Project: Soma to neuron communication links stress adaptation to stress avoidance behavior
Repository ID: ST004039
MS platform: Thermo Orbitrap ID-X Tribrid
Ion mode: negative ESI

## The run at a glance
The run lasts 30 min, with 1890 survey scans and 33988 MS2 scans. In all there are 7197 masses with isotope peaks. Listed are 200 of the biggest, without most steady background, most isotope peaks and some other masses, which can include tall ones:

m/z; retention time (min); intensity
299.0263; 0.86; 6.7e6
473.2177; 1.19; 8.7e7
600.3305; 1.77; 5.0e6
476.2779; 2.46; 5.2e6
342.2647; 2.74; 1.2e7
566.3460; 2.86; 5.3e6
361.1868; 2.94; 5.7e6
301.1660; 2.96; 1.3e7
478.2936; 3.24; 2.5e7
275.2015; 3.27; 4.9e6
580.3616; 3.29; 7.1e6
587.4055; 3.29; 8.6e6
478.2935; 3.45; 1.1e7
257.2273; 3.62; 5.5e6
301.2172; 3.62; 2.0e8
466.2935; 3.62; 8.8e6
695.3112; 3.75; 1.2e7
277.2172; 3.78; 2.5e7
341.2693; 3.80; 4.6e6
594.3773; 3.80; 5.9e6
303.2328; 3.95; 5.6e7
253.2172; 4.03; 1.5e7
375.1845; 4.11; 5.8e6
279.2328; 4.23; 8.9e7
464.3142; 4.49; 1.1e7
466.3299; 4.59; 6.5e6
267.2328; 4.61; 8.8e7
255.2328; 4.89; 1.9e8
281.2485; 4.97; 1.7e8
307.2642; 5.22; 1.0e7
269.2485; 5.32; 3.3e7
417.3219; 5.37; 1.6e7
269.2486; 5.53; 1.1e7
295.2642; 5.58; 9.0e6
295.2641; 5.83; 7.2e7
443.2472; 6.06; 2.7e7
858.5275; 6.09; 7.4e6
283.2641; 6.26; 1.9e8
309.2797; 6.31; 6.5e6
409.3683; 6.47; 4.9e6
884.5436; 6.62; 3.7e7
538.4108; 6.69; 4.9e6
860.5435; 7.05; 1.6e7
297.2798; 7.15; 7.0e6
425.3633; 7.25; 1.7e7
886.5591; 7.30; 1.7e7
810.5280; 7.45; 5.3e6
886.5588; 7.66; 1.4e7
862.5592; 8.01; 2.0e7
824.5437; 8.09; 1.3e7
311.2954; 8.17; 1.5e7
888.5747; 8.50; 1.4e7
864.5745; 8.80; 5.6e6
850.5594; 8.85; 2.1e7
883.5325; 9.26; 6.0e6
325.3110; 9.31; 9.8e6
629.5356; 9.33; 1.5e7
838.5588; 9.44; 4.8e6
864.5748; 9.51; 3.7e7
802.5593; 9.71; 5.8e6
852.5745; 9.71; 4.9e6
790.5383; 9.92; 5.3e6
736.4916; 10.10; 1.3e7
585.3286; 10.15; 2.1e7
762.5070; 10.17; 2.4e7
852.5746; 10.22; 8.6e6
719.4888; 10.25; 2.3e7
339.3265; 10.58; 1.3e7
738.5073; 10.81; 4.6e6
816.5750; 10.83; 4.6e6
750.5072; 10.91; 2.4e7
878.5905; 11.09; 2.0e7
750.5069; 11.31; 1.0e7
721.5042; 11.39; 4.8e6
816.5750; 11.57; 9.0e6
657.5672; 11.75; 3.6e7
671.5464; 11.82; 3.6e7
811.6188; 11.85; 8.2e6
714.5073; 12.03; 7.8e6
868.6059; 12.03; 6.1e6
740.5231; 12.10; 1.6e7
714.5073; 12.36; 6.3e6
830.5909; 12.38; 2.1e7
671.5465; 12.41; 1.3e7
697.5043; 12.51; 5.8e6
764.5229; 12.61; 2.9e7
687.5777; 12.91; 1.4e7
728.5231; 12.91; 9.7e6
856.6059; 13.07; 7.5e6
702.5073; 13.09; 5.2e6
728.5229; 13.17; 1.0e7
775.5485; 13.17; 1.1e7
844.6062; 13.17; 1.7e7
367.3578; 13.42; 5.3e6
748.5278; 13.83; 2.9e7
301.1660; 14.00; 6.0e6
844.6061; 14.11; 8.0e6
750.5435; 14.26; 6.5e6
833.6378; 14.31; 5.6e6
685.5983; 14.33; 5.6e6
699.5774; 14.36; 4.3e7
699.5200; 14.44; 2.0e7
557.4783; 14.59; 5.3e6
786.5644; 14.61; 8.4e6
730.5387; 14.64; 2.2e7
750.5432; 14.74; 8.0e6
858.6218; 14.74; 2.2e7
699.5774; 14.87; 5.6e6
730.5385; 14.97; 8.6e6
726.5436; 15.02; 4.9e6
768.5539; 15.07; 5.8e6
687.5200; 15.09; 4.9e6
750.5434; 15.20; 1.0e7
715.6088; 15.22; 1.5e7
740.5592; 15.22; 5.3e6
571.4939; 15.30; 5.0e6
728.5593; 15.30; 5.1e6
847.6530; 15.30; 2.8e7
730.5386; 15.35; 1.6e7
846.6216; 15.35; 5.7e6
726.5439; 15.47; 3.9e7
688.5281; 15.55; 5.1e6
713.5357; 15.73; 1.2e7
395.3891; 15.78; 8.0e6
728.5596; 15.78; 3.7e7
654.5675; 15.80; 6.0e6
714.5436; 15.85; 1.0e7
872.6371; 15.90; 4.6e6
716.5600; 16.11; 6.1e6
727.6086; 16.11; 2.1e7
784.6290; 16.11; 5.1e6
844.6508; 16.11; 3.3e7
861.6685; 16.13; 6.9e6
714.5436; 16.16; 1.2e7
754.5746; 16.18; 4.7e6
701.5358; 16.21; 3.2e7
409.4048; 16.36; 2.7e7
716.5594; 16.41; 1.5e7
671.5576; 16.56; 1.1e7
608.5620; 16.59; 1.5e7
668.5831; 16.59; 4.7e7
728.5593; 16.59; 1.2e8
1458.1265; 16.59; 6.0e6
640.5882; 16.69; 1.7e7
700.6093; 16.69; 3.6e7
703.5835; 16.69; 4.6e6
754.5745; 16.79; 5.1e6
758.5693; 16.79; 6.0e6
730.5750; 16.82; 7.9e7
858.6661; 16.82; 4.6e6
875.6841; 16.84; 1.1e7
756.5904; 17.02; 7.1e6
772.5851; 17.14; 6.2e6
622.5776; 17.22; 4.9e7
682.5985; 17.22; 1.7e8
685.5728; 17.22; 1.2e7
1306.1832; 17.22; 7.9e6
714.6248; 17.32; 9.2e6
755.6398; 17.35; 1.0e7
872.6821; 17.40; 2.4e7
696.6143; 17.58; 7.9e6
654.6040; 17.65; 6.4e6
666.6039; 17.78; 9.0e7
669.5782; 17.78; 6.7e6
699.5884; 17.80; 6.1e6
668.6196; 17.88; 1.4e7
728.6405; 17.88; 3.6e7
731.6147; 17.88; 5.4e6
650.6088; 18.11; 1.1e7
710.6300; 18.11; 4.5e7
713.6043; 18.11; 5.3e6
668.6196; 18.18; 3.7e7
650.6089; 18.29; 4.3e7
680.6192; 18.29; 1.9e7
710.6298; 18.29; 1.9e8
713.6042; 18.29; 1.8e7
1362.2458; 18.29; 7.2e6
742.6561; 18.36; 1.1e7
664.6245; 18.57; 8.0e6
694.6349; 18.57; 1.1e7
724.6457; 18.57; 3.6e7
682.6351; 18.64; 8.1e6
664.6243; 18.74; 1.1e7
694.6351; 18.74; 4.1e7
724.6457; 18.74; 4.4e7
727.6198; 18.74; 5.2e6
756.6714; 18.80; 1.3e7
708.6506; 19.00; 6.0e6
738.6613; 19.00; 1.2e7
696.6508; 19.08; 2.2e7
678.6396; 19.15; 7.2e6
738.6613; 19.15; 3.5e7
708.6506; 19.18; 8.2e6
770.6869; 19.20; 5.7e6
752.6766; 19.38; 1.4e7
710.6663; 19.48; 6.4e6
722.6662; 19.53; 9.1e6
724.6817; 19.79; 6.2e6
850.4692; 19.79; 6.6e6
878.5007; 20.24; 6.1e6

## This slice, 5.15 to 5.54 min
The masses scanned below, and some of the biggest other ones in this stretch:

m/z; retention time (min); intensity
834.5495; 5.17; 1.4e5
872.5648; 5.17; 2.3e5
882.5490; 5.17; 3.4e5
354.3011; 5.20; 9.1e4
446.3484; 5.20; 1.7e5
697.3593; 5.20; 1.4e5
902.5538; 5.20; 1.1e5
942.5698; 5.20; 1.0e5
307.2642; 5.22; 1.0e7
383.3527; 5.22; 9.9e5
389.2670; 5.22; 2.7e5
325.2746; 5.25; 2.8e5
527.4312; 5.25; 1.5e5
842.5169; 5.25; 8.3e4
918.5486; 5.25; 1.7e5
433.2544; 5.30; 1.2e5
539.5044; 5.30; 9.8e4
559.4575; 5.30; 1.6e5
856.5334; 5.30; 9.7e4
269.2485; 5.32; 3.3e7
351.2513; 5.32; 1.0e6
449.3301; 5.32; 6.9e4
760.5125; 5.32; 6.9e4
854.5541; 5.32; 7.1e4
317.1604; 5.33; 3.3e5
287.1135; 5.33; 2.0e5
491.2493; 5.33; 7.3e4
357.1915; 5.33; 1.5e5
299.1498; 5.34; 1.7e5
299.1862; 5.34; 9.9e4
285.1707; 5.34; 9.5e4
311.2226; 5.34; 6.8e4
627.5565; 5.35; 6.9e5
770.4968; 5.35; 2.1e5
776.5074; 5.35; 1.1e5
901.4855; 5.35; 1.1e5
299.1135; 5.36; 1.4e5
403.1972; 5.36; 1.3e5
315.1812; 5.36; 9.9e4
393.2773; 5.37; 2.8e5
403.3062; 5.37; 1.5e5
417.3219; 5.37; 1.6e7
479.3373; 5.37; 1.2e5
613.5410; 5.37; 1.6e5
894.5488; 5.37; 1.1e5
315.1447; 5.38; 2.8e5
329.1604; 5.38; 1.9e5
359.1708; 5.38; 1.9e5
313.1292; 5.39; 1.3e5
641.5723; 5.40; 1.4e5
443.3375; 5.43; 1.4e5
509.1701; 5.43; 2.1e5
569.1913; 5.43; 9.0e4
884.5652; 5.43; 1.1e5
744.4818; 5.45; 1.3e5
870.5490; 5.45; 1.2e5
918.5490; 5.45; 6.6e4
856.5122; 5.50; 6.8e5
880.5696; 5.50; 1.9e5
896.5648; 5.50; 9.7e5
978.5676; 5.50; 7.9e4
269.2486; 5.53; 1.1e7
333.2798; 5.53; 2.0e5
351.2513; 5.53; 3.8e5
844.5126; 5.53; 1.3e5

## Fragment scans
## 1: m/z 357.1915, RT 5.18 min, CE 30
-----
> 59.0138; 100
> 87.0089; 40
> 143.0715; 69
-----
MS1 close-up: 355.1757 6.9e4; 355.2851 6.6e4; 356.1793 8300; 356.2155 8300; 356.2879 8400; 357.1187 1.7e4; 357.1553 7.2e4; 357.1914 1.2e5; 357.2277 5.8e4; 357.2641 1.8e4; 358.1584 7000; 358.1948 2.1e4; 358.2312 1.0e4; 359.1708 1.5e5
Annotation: Composition C18H29O7-; not identified further. (p = 0.99).
Assigned peaks:
- 59.0138: C2H3O2-
- 87.0089: C3H3O3-
- 143.0715: C7H11O3-

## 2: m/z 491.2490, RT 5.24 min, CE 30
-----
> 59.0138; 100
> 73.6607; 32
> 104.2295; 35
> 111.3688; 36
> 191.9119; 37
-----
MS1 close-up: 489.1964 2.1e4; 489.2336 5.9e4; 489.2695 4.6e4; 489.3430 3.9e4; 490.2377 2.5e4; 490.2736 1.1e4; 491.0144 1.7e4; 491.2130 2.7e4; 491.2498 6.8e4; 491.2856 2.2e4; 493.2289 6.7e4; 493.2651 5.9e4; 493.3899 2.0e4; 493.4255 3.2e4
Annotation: Ion formula probably C23H39O11-. This scan alone may not settle the call. Much of the strong signal is not assigned to this ion.

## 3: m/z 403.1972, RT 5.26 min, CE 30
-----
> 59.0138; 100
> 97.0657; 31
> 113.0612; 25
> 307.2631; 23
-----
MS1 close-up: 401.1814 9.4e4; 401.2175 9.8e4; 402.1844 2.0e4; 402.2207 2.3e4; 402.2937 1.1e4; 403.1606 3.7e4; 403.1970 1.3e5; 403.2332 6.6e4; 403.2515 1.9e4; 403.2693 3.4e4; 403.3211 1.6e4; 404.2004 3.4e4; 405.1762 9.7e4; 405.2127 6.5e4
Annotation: Composition C19H31O9-; not identified further. (p = 0.99).
Assigned peaks:
- 59.0138: C2H3O2-
- 97.0657: C6H9O-
- 113.0612: C6H9O2-

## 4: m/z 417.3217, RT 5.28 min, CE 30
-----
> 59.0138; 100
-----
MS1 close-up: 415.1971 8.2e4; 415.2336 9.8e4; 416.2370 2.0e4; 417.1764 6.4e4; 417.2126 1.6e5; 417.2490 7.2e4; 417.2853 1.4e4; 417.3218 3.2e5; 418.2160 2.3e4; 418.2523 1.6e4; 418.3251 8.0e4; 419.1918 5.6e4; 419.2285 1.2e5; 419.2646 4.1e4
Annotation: Composition C23H45O6-; not identified further. This scan alone may not settle the call. (p = 0.96).
Assigned peaks:
- 59.0138: C2H3O2-

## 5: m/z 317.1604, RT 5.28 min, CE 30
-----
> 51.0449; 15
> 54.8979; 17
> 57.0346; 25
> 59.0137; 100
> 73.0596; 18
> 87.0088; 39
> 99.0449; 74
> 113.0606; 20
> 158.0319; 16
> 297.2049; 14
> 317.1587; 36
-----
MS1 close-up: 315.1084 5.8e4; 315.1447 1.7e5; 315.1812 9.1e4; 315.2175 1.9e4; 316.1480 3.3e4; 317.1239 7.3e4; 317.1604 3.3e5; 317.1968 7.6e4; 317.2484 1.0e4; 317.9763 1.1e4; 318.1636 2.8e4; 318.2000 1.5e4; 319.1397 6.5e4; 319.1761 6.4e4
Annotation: Composition C15H25O7-; not identified further. (p = 0.92).
Assigned peaks:
- 57.0346: C3H5O-
- 59.0137: C2H3O2-
- 87.0088: C3H3O3-
- 99.0449: C5H7O2-
- 113.0606: C6H9O2-
- 317.1587: precursor

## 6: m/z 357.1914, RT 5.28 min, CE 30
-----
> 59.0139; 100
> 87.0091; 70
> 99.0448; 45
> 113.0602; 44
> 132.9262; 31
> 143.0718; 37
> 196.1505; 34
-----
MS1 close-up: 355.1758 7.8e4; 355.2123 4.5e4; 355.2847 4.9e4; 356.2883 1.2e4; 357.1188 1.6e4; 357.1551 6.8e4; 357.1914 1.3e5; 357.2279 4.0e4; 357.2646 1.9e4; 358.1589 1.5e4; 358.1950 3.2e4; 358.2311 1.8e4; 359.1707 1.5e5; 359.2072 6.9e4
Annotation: Composition C18H29O7-; not identified further. (p = 0.97).
Assigned peaks:
- 59.0139: C2H3O2-
- 87.0091: C3H3O3-
- 99.0448: C5H7O2-
- 113.0602: C6H9O2-
- 143.0718: C7H11O3-

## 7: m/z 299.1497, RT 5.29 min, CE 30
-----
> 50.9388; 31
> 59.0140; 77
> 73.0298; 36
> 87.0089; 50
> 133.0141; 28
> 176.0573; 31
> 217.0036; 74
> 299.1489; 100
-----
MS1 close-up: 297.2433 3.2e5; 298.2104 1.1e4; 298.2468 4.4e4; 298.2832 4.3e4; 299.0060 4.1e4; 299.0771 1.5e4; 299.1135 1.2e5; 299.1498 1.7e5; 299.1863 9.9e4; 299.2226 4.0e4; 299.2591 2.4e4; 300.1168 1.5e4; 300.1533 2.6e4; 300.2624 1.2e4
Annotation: Composition C15H23O6-; not identified further. This ion alone may not settle the call. (p = 0.96).
Assigned peaks:
- 59.0140: C2H3O2-
- 73.0298: C3H5O2-
- 87.0089: C3H3O3-
- 133.0141: C4H5O5-
- 299.1489: precursor

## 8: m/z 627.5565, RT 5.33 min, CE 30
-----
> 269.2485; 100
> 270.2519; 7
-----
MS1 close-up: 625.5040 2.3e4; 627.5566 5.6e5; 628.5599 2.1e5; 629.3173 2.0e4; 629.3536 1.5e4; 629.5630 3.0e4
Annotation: Ion formula probably C38H75O6-. This scan alone may not settle the call. (p = 0.82).
Assigned peaks:
- 269.2485: C17H33O2-

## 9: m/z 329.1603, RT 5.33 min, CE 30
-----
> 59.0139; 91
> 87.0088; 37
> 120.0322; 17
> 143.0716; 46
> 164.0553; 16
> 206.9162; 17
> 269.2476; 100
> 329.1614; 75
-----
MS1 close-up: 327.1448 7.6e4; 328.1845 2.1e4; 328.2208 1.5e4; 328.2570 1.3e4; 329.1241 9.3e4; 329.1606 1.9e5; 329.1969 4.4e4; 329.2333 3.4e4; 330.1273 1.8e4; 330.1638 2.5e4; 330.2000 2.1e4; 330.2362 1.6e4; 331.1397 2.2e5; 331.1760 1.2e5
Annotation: Composition C16H25O7-; not identified further. This scan alone may not settle the call. (p = 0.95).
Assigned peaks:
- 59.0139: C2H3O2-
- 87.0088: C3H3O3-
- 143.0716: C7H11O3-
- 329.1614: precursor

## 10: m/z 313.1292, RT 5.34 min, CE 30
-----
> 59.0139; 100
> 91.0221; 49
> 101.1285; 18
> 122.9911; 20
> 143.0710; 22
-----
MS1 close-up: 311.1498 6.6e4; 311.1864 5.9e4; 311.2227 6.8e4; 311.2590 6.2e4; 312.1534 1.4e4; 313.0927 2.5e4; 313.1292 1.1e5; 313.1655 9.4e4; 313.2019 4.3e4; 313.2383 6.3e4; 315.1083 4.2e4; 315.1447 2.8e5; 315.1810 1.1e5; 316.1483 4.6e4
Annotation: Composition C15H21O7-; not identified further. This ion alone may not settle the call. (p = 0.93).
Assigned peaks:
- 59.0139: C2H3O2-
- 143.0710: C7H11O3-

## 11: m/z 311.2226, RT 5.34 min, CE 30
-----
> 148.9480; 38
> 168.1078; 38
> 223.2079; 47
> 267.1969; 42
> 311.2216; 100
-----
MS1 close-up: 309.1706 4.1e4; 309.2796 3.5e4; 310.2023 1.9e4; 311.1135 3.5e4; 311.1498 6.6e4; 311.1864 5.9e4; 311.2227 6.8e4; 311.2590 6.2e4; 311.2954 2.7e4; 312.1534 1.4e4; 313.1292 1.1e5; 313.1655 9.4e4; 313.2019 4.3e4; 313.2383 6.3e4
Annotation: Ion formula probably C18H31O4-. This scan alone may not settle the call. The spectrum may be mixed.

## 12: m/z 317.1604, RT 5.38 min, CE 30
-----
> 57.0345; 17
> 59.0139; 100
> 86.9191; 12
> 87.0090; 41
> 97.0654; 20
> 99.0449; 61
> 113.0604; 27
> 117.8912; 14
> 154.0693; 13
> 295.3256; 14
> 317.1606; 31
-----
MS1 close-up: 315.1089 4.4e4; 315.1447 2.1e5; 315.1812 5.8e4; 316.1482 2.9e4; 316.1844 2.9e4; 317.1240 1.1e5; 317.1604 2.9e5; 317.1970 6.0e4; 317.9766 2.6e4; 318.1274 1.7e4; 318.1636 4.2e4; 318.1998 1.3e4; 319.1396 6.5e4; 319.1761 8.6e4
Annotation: Composition C15H25O7-; not identified further. (p = 0.92).
Assigned peaks:
- 57.0345: C3H5O-
- 59.0139: C2H3O2-
- 87.0090: C3H3O3-
- 97.0654: C6H9O-
- 99.0449: C5H7O2-
- 113.0604: C6H9O2-
- 317.1606: precursor

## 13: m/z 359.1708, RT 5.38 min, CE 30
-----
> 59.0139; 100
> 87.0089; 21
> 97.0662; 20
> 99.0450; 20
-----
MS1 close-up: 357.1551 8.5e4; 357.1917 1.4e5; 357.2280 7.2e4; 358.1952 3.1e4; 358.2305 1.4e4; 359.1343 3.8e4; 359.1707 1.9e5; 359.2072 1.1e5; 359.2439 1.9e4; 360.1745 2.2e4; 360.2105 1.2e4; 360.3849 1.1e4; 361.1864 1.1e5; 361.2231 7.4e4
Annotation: Composition C17H27O8-; not identified further. (p = 0.97).
Assigned peaks:
- 59.0139: C2H3O2-
- 87.0089: C3H3O3-
- 97.0662: C6H9O-
- 99.0450: C5H7O2-

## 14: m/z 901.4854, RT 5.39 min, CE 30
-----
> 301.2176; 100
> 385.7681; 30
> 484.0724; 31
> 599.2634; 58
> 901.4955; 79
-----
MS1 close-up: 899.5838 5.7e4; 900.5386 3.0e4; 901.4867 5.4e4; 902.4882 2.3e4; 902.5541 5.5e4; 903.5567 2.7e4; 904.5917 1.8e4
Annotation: Ion formula probably C49H74O13P-. (p = 0.72).
Assigned peaks:
- 301.2176: C20H29O2-
- 484.0724: C27H17O7P-•
- 599.2634: C29H44O11P-
- 901.4955: precursor

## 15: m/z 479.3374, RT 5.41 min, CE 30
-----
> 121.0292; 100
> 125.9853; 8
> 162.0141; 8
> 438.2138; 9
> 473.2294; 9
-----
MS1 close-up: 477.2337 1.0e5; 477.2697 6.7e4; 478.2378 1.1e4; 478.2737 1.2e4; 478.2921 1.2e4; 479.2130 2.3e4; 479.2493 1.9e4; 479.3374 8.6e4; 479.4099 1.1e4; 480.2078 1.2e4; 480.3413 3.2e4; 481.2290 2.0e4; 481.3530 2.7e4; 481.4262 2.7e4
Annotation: Composition C28H47O6-; not identified further. (p = 0.96).
Assigned peaks:
- 121.0292: C7H5O2-

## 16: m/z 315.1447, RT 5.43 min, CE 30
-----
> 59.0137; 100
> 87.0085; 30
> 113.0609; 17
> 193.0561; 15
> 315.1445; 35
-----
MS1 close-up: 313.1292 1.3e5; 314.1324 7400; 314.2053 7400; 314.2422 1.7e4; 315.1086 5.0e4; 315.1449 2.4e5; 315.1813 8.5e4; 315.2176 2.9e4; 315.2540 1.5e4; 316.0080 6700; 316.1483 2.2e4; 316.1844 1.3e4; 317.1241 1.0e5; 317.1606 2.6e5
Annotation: Ion formula probably C15H23O7-. (p = 0.84).
Assigned peaks:
- 59.0137: C2H3O2-
- 87.0085: C3H3O3-
- 113.0609: C6H9O2-
- 315.1445: precursor

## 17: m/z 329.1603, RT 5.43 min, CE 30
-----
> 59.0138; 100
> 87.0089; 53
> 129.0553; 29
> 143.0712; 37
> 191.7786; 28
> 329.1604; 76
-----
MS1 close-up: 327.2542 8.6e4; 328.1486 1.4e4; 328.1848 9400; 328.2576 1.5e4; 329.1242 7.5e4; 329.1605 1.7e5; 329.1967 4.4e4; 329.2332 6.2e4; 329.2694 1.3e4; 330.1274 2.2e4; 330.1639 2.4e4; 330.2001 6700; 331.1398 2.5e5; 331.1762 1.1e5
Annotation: Ion formula probably C16H25O7-. (p = 0.59) The spectrum may be mixed.
Assigned peaks:
- 59.0138: C2H3O2-
- 87.0089: C3H3O3-
- 129.0553: C6H9O3-
- 143.0712: C7H11O3-
- 329.1604: precursor

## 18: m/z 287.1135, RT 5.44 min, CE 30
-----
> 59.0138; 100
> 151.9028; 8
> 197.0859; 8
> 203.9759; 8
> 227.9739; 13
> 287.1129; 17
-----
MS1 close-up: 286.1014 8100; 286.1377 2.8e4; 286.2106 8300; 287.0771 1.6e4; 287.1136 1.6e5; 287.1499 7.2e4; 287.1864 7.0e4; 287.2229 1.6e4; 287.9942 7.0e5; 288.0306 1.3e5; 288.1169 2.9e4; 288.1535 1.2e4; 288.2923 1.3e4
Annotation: Ion formula probably C13H19O7-. (p = 0.56) The spectrum may be mixed.
Assigned peaks:
- 59.0138: C2H3O2-
- 287.1129: precursor

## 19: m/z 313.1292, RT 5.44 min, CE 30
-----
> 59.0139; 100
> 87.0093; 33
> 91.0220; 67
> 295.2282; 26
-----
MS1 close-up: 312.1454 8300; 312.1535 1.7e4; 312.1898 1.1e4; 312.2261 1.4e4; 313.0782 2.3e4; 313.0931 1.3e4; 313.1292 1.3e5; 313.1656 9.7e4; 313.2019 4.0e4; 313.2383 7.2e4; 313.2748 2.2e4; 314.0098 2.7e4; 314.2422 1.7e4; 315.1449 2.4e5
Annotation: Composition C15H21O7-; not identified further. This ion alone may not settle the call. (p = 0.97).
Assigned peaks:
- 59.0139: C2H3O2-
- 87.0093: C3H3O3-

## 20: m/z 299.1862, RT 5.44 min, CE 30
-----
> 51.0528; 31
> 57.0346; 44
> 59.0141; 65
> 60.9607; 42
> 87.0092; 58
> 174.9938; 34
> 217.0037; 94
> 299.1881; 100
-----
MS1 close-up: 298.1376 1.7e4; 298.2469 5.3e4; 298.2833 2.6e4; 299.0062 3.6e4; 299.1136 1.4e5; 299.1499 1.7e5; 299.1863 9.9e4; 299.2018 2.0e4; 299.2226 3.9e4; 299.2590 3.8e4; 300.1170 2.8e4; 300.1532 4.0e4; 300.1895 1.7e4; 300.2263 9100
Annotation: Ion formula probably C16H27O5-. This ion alone may not settle the call. The spectrum may be mixed.

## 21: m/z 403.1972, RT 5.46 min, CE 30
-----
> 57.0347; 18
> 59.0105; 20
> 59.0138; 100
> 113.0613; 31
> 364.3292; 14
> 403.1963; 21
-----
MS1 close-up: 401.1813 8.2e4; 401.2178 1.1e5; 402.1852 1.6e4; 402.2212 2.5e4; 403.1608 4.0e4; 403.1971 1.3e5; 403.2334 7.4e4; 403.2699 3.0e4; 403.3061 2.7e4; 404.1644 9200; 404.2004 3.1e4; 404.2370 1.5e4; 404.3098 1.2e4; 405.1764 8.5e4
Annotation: Ion formula probably C19H31O9-. This scan alone may not settle the call. (p = 0.88) The spectrum may be mixed.
Assigned peaks:
- 57.0347: C3H5O-
- 59.0138: C2H3O2-
- 113.0613: C6H9O2-
- 403.1963: precursor

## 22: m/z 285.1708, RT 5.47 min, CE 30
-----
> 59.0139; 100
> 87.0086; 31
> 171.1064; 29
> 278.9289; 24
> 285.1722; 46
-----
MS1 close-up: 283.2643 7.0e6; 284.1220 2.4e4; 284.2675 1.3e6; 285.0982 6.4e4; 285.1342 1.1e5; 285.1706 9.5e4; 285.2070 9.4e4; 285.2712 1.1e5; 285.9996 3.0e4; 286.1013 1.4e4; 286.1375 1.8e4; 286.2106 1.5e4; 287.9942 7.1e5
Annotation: Ion formula probably C15H25O5-. This scan alone may not settle the call. (p = 0.88) The spectrum may be mixed.
Assigned peaks:
- 59.0139: C2H3O2-
- 87.0086: C3H3O3-
- 285.1722: precursor

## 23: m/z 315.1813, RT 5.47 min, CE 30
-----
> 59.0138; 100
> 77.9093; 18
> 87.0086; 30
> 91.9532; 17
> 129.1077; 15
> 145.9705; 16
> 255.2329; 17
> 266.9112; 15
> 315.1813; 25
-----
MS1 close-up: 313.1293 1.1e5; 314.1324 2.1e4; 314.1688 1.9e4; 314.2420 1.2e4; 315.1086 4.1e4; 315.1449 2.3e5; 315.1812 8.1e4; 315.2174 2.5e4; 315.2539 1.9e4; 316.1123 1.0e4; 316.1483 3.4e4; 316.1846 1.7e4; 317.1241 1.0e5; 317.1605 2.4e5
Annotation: Composition C16H27O6-; not identified further. This scan alone may not settle the call. (p = 0.97) The spectrum may be mixed.
Assigned peaks:
- 59.0138: C2H3O2-
- 87.0086: C3H3O3-
- 315.1813: precursor

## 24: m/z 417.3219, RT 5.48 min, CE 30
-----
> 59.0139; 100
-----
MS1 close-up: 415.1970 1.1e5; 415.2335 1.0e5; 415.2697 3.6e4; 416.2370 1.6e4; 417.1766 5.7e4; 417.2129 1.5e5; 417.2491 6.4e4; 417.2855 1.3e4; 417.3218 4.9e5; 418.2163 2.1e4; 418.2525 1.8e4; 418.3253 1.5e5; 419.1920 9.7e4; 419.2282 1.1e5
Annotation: Composition C23H45O6-; not identified further. (p = 0.97).
Assigned peaks:
- 59.0139: C2H3O2-

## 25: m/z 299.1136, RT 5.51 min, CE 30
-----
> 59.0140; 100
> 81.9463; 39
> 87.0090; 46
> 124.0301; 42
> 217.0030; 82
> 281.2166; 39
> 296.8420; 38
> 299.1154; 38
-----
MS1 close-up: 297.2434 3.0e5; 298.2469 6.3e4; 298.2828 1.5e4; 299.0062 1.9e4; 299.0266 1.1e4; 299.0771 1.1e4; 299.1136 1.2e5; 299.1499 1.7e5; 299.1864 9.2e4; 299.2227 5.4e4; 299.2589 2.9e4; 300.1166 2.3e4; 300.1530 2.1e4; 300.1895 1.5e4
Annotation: Ion formula probably C14H19O7-. This scan alone may not settle the call. The spectrum may be mixed.

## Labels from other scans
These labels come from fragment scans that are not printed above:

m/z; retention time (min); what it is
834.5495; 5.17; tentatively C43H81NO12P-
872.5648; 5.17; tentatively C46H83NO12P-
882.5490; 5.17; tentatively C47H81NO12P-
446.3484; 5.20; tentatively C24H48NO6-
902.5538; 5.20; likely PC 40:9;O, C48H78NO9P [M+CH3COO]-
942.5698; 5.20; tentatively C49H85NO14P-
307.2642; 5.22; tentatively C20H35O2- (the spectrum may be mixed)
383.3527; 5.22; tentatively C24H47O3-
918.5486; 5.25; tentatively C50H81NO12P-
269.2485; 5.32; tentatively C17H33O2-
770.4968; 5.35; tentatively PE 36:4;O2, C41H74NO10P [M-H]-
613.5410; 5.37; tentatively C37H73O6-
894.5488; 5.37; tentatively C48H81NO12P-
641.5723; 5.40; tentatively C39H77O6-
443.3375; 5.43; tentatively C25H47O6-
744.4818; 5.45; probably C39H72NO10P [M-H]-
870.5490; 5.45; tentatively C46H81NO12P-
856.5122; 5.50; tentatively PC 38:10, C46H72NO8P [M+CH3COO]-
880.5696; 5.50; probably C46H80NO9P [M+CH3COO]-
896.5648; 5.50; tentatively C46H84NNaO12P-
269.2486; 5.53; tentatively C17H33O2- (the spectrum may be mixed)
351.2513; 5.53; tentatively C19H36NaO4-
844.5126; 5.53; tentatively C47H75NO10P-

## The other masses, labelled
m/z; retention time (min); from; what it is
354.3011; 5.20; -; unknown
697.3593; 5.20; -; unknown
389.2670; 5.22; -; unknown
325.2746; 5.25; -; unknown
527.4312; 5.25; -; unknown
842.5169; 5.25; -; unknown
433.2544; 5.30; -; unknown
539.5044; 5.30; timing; probably [2M-H]- of the molecule that gives 269.2485 (tentatively C17H34O2)
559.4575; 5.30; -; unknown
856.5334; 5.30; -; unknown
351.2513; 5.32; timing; probably [M-H+CH3COONa]- of the molecule that gives 269.2485 (tentatively C17H34O2)
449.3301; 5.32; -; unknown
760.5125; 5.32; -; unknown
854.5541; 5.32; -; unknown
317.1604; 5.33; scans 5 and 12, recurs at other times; C15H25O7- (perhaps background, or a peak's tail)
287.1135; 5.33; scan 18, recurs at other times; tentatively C13H19O7- (the spectrum may be mixed) (perhaps background, or a peak's tail)
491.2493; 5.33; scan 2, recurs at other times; tentatively C23H39O11- (the spectrum may be mixed) (perhaps background, or a peak's tail)
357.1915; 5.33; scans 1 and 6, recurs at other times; C18H29O7- (perhaps background, or a peak's tail)
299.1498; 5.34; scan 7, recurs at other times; probably C15H23O6- (perhaps background, or a peak's tail)
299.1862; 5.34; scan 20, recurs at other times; tentatively C16H27O5- (the spectrum may be mixed) (perhaps background, or a peak's tail)
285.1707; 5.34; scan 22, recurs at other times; tentatively C15H25O5- (the spectrum may be mixed) (perhaps background, or a peak's tail)
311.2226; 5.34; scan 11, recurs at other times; tentatively C18H31O4- (the spectrum may be mixed) (perhaps background, or a peak's tail)
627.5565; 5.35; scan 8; tentatively C38H75O6-
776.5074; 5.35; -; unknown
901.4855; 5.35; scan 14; tentatively C49H74O13P-
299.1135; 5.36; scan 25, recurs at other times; tentatively C14H19O7- (the spectrum may be mixed) (perhaps background, or a peak's tail)
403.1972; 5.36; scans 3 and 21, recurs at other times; C19H31O9- (perhaps background, or a peak's tail)
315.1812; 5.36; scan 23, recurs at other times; probably C16H27O6- (the spectrum may be mixed) (perhaps background, or a peak's tail)
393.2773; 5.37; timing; probably [M+Cl]- of the molecule that gives 417.3219 (C21H42O4)
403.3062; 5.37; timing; probably [M+HCOO]- of the molecule that gives 417.3219 (C21H42O4)
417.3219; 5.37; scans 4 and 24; probably C23H45O6-, which with 403.3062 and 393.2773 fits [M+CH3COO]- of C21H42O4
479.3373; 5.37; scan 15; C28H47O6-
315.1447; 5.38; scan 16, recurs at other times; tentatively C15H23O7- (perhaps background, or a peak's tail)
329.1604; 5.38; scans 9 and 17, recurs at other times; probably C16H25O7- (perhaps background, or a peak's tail)
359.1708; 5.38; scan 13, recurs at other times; C17H27O8- (perhaps background, or a peak's tail)
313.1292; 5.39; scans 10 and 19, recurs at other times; probably C15H21O7- (perhaps background, or a peak's tail)
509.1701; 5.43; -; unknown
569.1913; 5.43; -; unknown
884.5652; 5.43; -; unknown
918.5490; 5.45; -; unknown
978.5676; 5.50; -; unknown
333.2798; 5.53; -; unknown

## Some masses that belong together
- At 5.32 min, 3 masses probably come from one molecule, C17H34O2: 269.2485 [M-H]-, 351.2513 [M-H+CH3COONa]- and 539.5044 [2M-H]-.
- At 5.37 min, 3 masses probably come from one molecule, C21H42O4: 417.3219 [M+CH3COO]-, 403.3062 [M+HCOO]- and 393.2773 [M+Cl]-.